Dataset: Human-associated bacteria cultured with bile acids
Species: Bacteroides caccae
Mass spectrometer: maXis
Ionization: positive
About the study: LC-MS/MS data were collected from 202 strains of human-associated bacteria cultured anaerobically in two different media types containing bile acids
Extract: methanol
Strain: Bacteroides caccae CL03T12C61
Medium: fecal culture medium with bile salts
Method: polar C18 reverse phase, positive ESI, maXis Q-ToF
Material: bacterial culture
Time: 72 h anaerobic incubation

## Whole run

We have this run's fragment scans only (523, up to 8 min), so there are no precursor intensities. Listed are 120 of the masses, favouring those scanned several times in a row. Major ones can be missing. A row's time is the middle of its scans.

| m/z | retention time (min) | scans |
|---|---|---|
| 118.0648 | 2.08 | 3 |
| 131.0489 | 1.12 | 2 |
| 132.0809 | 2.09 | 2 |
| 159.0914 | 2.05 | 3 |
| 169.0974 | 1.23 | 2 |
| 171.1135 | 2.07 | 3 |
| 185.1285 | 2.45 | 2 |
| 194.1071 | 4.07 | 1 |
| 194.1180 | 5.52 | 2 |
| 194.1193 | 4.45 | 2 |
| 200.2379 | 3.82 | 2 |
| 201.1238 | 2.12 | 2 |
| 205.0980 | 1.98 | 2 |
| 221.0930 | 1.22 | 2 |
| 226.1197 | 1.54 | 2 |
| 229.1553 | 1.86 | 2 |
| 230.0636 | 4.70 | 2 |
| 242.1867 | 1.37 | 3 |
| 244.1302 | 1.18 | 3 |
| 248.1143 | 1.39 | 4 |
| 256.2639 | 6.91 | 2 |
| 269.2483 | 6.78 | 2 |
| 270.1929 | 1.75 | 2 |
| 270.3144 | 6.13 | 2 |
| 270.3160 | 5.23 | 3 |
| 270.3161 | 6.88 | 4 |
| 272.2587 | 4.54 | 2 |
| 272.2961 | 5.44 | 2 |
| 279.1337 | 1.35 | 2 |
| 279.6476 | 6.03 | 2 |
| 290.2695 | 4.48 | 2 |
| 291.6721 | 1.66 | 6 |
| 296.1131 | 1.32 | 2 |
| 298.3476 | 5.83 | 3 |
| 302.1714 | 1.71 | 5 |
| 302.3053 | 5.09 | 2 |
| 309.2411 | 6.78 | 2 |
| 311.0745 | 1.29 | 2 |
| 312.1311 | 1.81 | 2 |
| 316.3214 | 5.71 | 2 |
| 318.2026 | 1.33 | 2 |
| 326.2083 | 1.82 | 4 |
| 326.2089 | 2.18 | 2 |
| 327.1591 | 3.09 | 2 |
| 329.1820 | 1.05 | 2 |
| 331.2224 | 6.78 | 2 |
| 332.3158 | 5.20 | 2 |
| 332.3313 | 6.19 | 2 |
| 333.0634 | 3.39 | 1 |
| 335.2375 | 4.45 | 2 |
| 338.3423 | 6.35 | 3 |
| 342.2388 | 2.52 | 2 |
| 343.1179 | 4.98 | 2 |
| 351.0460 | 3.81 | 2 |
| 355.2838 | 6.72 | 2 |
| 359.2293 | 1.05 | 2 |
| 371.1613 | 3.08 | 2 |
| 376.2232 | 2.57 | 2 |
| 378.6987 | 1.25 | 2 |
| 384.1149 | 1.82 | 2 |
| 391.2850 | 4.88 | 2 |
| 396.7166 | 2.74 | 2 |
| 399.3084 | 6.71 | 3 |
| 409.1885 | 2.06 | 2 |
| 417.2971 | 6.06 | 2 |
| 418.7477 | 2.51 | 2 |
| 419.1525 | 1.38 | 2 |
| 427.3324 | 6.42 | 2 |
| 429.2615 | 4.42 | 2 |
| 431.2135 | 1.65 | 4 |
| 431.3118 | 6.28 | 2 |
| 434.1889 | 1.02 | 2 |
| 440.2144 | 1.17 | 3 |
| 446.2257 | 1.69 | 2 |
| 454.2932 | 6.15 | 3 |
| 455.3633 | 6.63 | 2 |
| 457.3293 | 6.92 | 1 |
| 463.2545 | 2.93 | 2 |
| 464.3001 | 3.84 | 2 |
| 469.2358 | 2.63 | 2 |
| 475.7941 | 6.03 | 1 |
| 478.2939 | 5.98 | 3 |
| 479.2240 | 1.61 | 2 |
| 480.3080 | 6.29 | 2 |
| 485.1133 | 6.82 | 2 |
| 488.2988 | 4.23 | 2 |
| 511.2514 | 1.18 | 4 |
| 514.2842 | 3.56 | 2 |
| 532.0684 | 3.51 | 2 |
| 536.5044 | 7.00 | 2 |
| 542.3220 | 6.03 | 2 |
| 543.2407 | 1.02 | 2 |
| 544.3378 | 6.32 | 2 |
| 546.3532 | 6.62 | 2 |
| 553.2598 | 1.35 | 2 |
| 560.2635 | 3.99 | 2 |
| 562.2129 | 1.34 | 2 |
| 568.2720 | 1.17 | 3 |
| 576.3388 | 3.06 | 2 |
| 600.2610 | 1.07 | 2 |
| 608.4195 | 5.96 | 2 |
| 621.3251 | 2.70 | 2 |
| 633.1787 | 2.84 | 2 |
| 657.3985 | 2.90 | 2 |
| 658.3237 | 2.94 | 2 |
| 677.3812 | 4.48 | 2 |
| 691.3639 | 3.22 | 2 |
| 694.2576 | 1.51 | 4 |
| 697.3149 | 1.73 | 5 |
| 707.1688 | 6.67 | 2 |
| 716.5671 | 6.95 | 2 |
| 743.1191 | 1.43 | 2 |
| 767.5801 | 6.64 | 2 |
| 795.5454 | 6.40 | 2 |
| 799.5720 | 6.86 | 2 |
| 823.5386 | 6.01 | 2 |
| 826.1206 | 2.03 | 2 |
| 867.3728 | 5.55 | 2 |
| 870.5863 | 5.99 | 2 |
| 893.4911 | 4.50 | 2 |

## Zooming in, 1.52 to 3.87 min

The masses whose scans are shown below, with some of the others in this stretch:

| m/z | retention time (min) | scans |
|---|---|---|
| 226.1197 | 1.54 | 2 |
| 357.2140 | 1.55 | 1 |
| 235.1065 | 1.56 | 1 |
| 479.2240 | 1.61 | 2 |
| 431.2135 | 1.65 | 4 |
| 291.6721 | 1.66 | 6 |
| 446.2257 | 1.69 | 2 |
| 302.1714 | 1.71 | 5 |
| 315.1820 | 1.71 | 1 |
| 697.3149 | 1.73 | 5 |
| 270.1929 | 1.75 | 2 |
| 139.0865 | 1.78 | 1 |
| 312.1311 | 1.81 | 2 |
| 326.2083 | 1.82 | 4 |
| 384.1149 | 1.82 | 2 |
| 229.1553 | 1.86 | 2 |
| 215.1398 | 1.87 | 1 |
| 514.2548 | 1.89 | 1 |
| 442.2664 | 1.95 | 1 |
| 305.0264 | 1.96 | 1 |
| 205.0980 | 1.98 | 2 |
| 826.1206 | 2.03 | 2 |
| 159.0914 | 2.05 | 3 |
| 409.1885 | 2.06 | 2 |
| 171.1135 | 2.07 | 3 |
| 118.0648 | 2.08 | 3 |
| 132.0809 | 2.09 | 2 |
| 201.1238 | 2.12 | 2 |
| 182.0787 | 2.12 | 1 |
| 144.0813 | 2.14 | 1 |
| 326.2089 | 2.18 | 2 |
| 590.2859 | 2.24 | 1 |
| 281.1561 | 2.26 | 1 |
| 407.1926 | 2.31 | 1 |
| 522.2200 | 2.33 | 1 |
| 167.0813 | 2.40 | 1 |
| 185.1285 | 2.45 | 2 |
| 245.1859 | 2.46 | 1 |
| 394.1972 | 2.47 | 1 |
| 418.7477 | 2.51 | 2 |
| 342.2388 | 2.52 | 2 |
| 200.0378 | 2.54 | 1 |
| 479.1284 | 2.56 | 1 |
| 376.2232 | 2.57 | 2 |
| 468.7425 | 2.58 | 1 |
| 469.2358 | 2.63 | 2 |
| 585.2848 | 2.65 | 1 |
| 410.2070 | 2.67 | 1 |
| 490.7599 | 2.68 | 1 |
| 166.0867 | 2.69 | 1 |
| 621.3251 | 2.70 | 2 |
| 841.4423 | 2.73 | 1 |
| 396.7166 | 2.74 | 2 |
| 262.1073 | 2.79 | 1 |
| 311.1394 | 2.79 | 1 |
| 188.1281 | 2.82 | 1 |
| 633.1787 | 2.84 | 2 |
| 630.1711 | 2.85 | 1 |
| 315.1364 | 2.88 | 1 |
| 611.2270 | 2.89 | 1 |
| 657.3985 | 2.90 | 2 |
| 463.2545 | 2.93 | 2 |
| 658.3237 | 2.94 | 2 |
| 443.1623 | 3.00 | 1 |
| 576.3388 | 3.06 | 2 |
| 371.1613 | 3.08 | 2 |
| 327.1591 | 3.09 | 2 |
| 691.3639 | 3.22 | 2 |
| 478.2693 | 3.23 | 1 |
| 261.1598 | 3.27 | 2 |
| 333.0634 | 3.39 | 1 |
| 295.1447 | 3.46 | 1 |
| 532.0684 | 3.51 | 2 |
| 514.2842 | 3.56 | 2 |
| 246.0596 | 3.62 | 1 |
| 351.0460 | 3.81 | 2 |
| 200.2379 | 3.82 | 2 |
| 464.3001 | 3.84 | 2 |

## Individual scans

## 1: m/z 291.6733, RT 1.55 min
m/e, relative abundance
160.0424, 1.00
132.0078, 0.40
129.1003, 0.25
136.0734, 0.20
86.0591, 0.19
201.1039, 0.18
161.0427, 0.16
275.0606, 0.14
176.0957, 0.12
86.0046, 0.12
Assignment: Low-mass fragments fit 86.0591 C4H8NO+. No formula scored well. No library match.

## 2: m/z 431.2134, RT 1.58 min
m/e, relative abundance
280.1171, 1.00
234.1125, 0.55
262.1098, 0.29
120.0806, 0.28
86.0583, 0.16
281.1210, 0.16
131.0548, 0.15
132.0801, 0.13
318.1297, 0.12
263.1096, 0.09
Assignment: Low-mass fragments fit 132.0801 C9H10N+, 120.0806 C8H10N+. No formula scored well. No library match.

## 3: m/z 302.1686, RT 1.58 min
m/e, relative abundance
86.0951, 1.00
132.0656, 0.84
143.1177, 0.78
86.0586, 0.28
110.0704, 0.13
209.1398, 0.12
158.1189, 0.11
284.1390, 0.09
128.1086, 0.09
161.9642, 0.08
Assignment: Low-mass fragments fit 132.0656 C5H10NO3+, 86.0951 C5H12N+. No formula scored well. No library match.

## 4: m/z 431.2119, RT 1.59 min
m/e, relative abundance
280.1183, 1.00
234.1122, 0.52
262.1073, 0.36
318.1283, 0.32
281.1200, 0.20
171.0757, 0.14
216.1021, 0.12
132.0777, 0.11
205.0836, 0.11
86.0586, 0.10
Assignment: No formula scored well. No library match.

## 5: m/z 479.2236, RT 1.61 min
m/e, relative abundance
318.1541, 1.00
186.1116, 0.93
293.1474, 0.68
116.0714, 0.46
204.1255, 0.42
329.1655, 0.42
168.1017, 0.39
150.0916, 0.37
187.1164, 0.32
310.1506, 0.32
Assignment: Low-mass fragments fit 116.0714 C5H10NO2+. No formula scored well. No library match.

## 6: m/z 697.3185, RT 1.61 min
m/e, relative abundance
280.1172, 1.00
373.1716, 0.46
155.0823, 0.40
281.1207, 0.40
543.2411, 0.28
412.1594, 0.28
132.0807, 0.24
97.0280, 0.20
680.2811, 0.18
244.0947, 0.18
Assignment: Low-mass fragments fit 132.0807 C9H10N+. No formula scored well. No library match.

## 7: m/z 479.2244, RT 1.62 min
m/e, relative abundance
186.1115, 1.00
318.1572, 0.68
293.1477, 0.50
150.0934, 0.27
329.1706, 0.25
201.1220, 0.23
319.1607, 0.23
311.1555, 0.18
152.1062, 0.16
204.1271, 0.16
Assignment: No formula scored well. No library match.

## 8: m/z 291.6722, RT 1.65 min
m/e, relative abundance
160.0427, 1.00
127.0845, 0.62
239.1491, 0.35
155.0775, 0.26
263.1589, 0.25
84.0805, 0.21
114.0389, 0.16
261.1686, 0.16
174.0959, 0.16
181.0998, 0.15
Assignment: Low-mass fragments fit 84.0805 C5H10N+. No formula scored well. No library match.

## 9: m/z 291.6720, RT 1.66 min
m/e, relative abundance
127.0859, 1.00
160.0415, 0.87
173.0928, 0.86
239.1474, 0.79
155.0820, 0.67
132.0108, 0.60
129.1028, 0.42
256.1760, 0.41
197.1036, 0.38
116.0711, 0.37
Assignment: No formula scored well. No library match.

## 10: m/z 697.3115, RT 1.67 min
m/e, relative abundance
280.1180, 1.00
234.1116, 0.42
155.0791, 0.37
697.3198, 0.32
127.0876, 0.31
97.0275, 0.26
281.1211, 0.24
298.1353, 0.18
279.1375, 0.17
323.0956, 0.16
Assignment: No formula scored well. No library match.

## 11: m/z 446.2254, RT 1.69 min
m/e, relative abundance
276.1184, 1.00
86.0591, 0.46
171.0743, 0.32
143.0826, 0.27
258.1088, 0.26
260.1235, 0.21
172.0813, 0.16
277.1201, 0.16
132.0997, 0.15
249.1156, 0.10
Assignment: C18H32N5O8+; most likely C18H31N5O8 as [M+H]+. No structure assigned. A better scan would help confirm this. Estimated probability 0.92.
Peaks: m/z 276.1184 C10H18N3O6+ | m/z 260.1235 C10H18N3O5+ | m/z 258.1088 C10H16N3O5+ | m/z 172.0813 C5H10N5O2+ | m/z 171.0743 C5H9N5O2+• | m/z 86.0591 C4H8NO+
Possible structures for C18H31N5O8 [M+H]+ (probability): CC(C)CC(NC(=O)CN)C(=O)N1CC(O)CC1C(=O)NCC(=O)NC(CO)C(=O)O (in silico), p=0.07 | CCC(C)C(NC(=O)CN)C(=O)N1CC(O)CC1C(=O)NCC(=O)NC(CO)C(=O)O (in silico), p=0.03 | something else, p=0.90

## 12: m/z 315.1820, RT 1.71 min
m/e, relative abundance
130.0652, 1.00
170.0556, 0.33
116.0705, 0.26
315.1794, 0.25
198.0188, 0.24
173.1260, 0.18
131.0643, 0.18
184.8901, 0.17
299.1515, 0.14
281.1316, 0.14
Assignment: Best ion formula, uncertain: C17H23N4O2+. A better scan would help confirm this. Much of the strong signal is not assigned to this ion.

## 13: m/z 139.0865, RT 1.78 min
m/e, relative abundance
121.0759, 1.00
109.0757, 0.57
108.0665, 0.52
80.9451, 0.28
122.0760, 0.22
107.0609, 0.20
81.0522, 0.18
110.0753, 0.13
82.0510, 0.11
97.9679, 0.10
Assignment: C7H11N2O+; most likely C7H10N2O as [M+H]+. No structure assigned. Estimated probability 0.98.
Peaks: m/z 121.0759 C7H9N2+ (H2O lost) | m/z 109.0757 C6H9N2+ (CH2O lost) | m/z 107.0609 C6H7N2+ (CH4O lost)

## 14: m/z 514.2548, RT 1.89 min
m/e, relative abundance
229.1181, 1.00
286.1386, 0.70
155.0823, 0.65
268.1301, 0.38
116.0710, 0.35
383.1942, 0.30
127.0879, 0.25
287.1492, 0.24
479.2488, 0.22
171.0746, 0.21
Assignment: Low-mass fragments fit 116.0710 C5H10NO2+. No formula scored well. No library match.

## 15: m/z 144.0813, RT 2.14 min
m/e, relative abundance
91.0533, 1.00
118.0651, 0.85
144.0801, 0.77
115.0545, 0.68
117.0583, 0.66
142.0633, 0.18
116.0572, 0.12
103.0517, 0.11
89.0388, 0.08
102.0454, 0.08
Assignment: Ion formula C10H10N+; adduct and structure open. Estimated probability 0.92.
Peaks: m/z 144.0801 C10H10N+ precursor | m/z 118.0651 C8H8N+ (C2H2 lost) | m/z 117.0583 C8H7N+• | m/z 115.0545 C9H7+ (CH3N lost) | m/z 91.0533 C7H7+ (C3H3N lost) | m/z 89.0388 C7H5+ (C3H5N lost)

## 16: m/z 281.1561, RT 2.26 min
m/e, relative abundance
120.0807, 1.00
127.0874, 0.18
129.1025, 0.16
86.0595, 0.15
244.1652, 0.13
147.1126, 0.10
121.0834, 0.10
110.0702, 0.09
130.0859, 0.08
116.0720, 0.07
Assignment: Low-mass fragments fit 86.0595 C4H8NO+. No formula scored well. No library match.

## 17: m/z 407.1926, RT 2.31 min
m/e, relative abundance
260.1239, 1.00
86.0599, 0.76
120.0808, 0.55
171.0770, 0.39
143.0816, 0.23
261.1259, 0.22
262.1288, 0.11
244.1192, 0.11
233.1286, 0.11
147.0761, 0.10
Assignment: C19H27N4O6+; most likely C19H26N4O6 as [M+H]+. No structure assigned. Estimated probability 0.97.
Peaks: m/z 260.1239 C10H18N3O5+ | m/z 244.1192 C11H18NO5+ | m/z 233.1286 C13H17N2O2+ | m/z 171.0770 C7H11N2O3+ | m/z 147.0761 C5H11N2O3+ | m/z 143.0816 C6H11N2O2+ | m/z 120.0808 C8H10N+ | m/z 86.0599 C4H8NO+
Possible structures for C19H26N4O6 [M+H]+ (probability): CC(NC(=O)CNC(=O)C1CC(O)CN1C(=O)C(N)Cc1ccccc1)C(=O)O (in silico), p=0.20 | something else, p=0.80

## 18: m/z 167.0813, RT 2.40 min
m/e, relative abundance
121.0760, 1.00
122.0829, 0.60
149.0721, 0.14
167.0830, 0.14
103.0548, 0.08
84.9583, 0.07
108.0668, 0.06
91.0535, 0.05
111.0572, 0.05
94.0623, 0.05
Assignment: C8H11N2O2+; most likely C8H10N2O2 as [M+H]+. No structure assigned. Estimated probability 0.95.
Peaks: m/z 122.0829 C7H10N2+• | m/z 121.0760 C7H9N2+ (CH2O2 lost) | m/z 91.0535 C7H7+ (CH4N2O2 lost)

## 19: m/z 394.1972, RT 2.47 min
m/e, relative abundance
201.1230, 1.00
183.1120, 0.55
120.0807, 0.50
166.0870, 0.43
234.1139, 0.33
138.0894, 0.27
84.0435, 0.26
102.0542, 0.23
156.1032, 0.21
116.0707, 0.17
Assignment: C19H27N3O6, [M+H]+: Glu-Val-Phe or an isomer (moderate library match). CC(C)C(NC(=O)C(N)CCC(=O)O)C(=O)NC(Cc1ccccc1)C(=O)O.
Peaks: m/z 201.1230 C9H17N2O3+ | m/z 183.1120 C9H15N2O2+ | m/z 166.0870 C9H12NO2+ | m/z 120.0807 C8H10N+ | m/z 116.0707 C5H10NO2+ | m/z 102.0542 C4H8NO2+ | m/z 84.0435 C4H6NO+

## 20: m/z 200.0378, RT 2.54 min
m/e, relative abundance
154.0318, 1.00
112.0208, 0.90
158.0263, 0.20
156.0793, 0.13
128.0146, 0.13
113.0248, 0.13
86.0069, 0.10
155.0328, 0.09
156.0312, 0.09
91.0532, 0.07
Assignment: C8H10NO3S+; most likely C8H9NO3S as [M+H]+. No structure assigned. Estimated probability 0.94.
Peaks: m/z 158.0263 C6H8NO2S+ (C2H2O lost) | m/z 154.0318 C7H8NOS+ (CH2O2 lost) | m/z 112.0208 C5H6NS+ (C3H4O3 lost) | m/z 91.0532 C7H7+ | m/z 86.0069 C3H4NS+

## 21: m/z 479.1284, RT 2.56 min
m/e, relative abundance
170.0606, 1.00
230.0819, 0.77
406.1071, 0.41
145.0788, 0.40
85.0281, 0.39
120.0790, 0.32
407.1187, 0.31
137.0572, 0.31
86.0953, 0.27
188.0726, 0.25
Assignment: Low-mass fragments fit 86.0953 C5H12N+, 85.0281 C4H5O2+. No formula scored well. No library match.

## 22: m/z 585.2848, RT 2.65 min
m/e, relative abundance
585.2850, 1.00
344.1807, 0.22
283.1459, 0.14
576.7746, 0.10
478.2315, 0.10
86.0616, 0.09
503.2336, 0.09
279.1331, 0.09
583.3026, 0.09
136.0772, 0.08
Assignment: No formula scored well. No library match.

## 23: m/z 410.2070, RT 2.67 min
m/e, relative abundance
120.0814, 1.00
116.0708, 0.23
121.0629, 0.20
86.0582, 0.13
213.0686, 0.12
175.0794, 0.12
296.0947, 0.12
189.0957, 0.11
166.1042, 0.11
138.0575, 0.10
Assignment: Low-mass fragments fit 120.0814 C8H10N+, 116.0708 C5H10NO2+. No formula scored well. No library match.

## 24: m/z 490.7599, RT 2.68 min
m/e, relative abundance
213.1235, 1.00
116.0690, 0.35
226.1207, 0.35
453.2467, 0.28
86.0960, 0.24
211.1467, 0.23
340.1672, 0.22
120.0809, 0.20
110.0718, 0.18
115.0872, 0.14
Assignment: Low-mass fragments fit 120.0809 C8H10N+, 115.0872 C5H11N2O+, 86.0960 C5H12N+. No formula scored well. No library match.

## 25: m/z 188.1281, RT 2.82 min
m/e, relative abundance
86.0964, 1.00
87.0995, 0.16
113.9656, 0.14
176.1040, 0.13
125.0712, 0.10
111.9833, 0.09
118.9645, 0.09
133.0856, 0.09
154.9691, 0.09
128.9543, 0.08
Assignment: C9H18NO3+; most likely C9H17NO3 as [M+H]+. No structure assigned. Estimated probability 0.93.
Peaks: m/z 133.0856 C6H13O3+ (C3H5N lost) | m/z 86.0964 C5H12N+
Possible structures for C9H17NO3 [M+H]+ (probability): 4-methyl-2-(propanoylamino)pentanoic acid, CCC(=O)NC(CC(C)C)C(=O)O, p=0.20 | something else, p=0.80

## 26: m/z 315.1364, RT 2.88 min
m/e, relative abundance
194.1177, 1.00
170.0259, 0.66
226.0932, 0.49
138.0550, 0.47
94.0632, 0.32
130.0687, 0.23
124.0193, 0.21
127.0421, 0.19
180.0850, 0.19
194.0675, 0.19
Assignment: No formula scored well. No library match.

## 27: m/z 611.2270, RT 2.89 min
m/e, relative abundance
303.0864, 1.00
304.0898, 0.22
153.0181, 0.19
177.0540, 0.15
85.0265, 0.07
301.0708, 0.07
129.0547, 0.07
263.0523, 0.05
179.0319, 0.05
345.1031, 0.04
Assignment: Ranked ion formulas (unconfirmed): C22H40N2NaO16+, score 0.08. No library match.

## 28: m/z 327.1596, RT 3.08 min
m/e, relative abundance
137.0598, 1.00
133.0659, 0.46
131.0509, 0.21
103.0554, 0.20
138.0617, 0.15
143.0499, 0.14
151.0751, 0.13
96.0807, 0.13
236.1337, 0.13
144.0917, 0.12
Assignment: Ion formula C20H23O4+; adduct and structure open.

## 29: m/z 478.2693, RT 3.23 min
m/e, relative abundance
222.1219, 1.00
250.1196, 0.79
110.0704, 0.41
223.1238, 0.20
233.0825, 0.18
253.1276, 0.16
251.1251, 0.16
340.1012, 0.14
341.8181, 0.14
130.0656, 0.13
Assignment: Low-mass fragments fit 130.0656 C9H8N+. No formula scored well. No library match.

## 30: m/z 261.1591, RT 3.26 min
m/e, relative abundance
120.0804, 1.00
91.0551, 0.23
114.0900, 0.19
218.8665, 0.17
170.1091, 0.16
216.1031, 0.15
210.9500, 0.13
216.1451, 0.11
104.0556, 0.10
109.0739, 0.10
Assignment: Best ion formula, uncertain: C15H21N2O2+. Estimated probability 0.53.
Peaks: m/z 216.1031 C13H14NO2+ (C2H7N lost) | m/z 170.1091 C13H14+• | m/z 120.0804 C8H10N+ | m/z 114.0900 C6H12NO+ | m/z 91.0551 C7H7+

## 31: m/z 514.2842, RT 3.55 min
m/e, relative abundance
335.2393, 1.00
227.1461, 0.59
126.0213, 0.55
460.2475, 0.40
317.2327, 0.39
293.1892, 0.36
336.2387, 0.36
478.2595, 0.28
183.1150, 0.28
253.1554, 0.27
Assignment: C26H44NO7S+; most likely C26H43NO7S as [M+H]+. No structure assigned. Estimated probability 0.88.
Peaks: m/z 478.2595 C26H40NO5S+ (2 H2O lost) | m/z 336.2387 C16H34NO6+ | m/z 335.2393 C21H35OS+ | m/z 317.2327 C17H33O5+ | m/z 227.1461 C13H23OS+ | m/z 126.0213 C2H8NO3S+
Possible structures for C26H43NO7S [M+H]+ (probability): 7-oxo-taurodeoxycholate, CC(CCC(=O)NCCS(=O)(=O)O)C1CCC2C3C(=O)CC4CC(O)CCC4(C)C3CC(O)C12C, p=0.24 | CC(CCC(=O)NCCS(=O)(=O)O)C1CCC23C4C(CC(O)C12C)C1(C)CCC(O)CC1CC43O, p=0.07 | CC(CCC(=O)NCCS(=O)(=O)O)C1CCC2C3C(=O)C(O)C4CC(O)CCC4(C)C3CCC12C (in silico), p=0.03 | something else, p=0.66

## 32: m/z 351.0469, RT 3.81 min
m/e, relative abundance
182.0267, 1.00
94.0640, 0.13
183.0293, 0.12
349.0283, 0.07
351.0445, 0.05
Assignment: C15H15N2O4S2+; most likely C15H14N2O4S2 as [M+H]+. No structure assigned. Estimated probability 0.85.
Peaks: m/z 351.0445 C15H15N2O4S2+ precursor | m/z 182.0267 C8H8NO2S+ | m/z 94.0640 C6H8N+

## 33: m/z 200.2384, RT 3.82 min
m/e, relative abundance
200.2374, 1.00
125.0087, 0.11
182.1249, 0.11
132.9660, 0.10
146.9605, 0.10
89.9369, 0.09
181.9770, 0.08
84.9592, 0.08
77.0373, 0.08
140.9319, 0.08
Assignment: Best ion formula, uncertain: C13H30N+. A better scan would help confirm this.

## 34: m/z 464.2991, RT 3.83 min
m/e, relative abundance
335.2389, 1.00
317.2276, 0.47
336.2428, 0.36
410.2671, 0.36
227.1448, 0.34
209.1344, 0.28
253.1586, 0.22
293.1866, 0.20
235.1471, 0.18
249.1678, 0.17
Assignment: C26H42NO6+; most likely C26H41NO6 as [M+H]+. No structure assigned. Estimated probability 0.90. Class: Steroids and steroid derivatives.
Peaks: m/z 410.2671 C26H36NO3+ (3 H2O lost) | m/z 335.2389 C24H31O+ | m/z 317.2276 C24H29+ | m/z 253.1586 C18H21O+ | m/z 249.1678 C12H25O5+ | m/z 235.1471 C18H19+
Possible structures for C26H41NO6 [M+H]+ (probability): 7-oxo-glycodeoxycholate, CC(CCC(=O)NCC(=O)O)C1CCC2C3C(=O)CC4CC(O)CCC4(C)C3CC(O)C12C, p=0.49 | something else, p=0.51

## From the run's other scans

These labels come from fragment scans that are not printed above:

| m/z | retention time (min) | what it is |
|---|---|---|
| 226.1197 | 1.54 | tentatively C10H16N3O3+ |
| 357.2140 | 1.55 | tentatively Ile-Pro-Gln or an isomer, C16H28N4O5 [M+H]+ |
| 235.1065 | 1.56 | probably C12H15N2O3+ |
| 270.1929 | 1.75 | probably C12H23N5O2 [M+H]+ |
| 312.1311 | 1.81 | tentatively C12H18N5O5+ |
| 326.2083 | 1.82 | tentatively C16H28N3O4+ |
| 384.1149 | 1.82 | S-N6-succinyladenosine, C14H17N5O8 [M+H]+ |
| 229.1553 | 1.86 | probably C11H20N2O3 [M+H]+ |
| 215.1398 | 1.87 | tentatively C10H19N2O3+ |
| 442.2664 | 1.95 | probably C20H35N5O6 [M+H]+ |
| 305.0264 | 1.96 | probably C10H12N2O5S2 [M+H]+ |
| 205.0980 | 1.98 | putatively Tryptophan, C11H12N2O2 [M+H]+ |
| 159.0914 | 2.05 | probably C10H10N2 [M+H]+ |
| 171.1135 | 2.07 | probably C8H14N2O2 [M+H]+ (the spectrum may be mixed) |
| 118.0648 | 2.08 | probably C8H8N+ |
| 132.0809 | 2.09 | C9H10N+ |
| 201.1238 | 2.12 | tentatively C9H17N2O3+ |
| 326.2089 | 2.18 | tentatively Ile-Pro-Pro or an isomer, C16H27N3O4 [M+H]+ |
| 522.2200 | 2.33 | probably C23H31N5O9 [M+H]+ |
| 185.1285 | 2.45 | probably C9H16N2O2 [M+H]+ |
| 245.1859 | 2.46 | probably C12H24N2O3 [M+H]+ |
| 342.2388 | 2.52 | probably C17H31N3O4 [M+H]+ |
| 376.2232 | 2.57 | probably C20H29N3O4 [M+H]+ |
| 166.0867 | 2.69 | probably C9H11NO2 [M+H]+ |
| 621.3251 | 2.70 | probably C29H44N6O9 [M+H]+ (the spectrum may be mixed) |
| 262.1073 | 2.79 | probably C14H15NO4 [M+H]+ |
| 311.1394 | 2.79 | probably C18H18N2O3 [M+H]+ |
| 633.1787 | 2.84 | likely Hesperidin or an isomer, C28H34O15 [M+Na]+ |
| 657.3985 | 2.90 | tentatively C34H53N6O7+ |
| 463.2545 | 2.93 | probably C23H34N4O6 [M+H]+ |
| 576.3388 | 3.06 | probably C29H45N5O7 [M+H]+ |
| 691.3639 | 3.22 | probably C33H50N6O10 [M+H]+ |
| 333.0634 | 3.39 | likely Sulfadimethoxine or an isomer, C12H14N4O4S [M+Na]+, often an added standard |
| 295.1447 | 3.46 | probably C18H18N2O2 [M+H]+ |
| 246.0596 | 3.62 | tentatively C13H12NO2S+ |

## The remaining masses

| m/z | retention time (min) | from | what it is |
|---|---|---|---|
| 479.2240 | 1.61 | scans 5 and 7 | no label |
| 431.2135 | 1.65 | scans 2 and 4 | no label |
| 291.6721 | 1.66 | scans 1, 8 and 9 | no label |
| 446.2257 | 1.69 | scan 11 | probably C18H31N5O8 [M+H]+ |
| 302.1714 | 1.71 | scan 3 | no label |
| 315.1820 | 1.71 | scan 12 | tentatively C17H23N4O2+ (the spectrum may be mixed) |
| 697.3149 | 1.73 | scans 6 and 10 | no label |
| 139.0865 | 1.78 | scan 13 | probably C7H10N2O [M+H]+ |
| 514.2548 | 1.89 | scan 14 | no label |
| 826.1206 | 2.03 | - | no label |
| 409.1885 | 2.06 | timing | probably [2M+H]+ of the molecule that gives 205.0980 (putatively Tryptophan) |
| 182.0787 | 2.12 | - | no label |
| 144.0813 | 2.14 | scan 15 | C10H10N+ |
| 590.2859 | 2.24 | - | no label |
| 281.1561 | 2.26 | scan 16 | no label |
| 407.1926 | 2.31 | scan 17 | probably C19H26N4O6 [M+H]+ |
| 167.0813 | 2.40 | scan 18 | probably C8H10N2O2 [M+H]+ |
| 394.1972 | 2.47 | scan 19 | tentatively Glu-Val-Phe or an isomer, C19H27N3O6 [M+H]+ |
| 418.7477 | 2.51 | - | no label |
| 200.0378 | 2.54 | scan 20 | probably C8H9NO3S [M+H]+ |
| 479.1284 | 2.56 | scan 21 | no label |
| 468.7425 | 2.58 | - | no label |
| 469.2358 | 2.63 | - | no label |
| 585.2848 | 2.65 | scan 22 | no label |
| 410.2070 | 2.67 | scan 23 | no label |
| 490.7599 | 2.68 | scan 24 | no label |
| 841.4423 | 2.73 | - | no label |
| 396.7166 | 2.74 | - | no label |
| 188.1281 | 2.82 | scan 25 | probably C9H17NO3 [M+H]+ |
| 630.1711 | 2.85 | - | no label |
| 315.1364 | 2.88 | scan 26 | no label |
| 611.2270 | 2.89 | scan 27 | no label |
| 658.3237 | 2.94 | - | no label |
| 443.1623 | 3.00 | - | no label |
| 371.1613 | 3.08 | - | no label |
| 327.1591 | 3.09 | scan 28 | probably C20H23O4+ |
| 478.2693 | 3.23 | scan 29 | no label |
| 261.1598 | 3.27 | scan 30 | tentatively C15H21N2O2+ |
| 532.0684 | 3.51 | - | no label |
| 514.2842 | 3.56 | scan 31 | probably C26H43NO7S [M+H]+ |
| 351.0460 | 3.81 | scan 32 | probably C15H14N2O4S2 [M+H]+ |
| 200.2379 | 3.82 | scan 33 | tentatively C13H30N+ |
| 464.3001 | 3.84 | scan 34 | probably C26H41NO6 [M+H]+ |

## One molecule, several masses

- At 1.98 min, 2 masses probably come from one molecule, putatively Tryptophan (C11H12N2O2): 205.0980 [M+H]+ and 409.1885 [2M+H]+.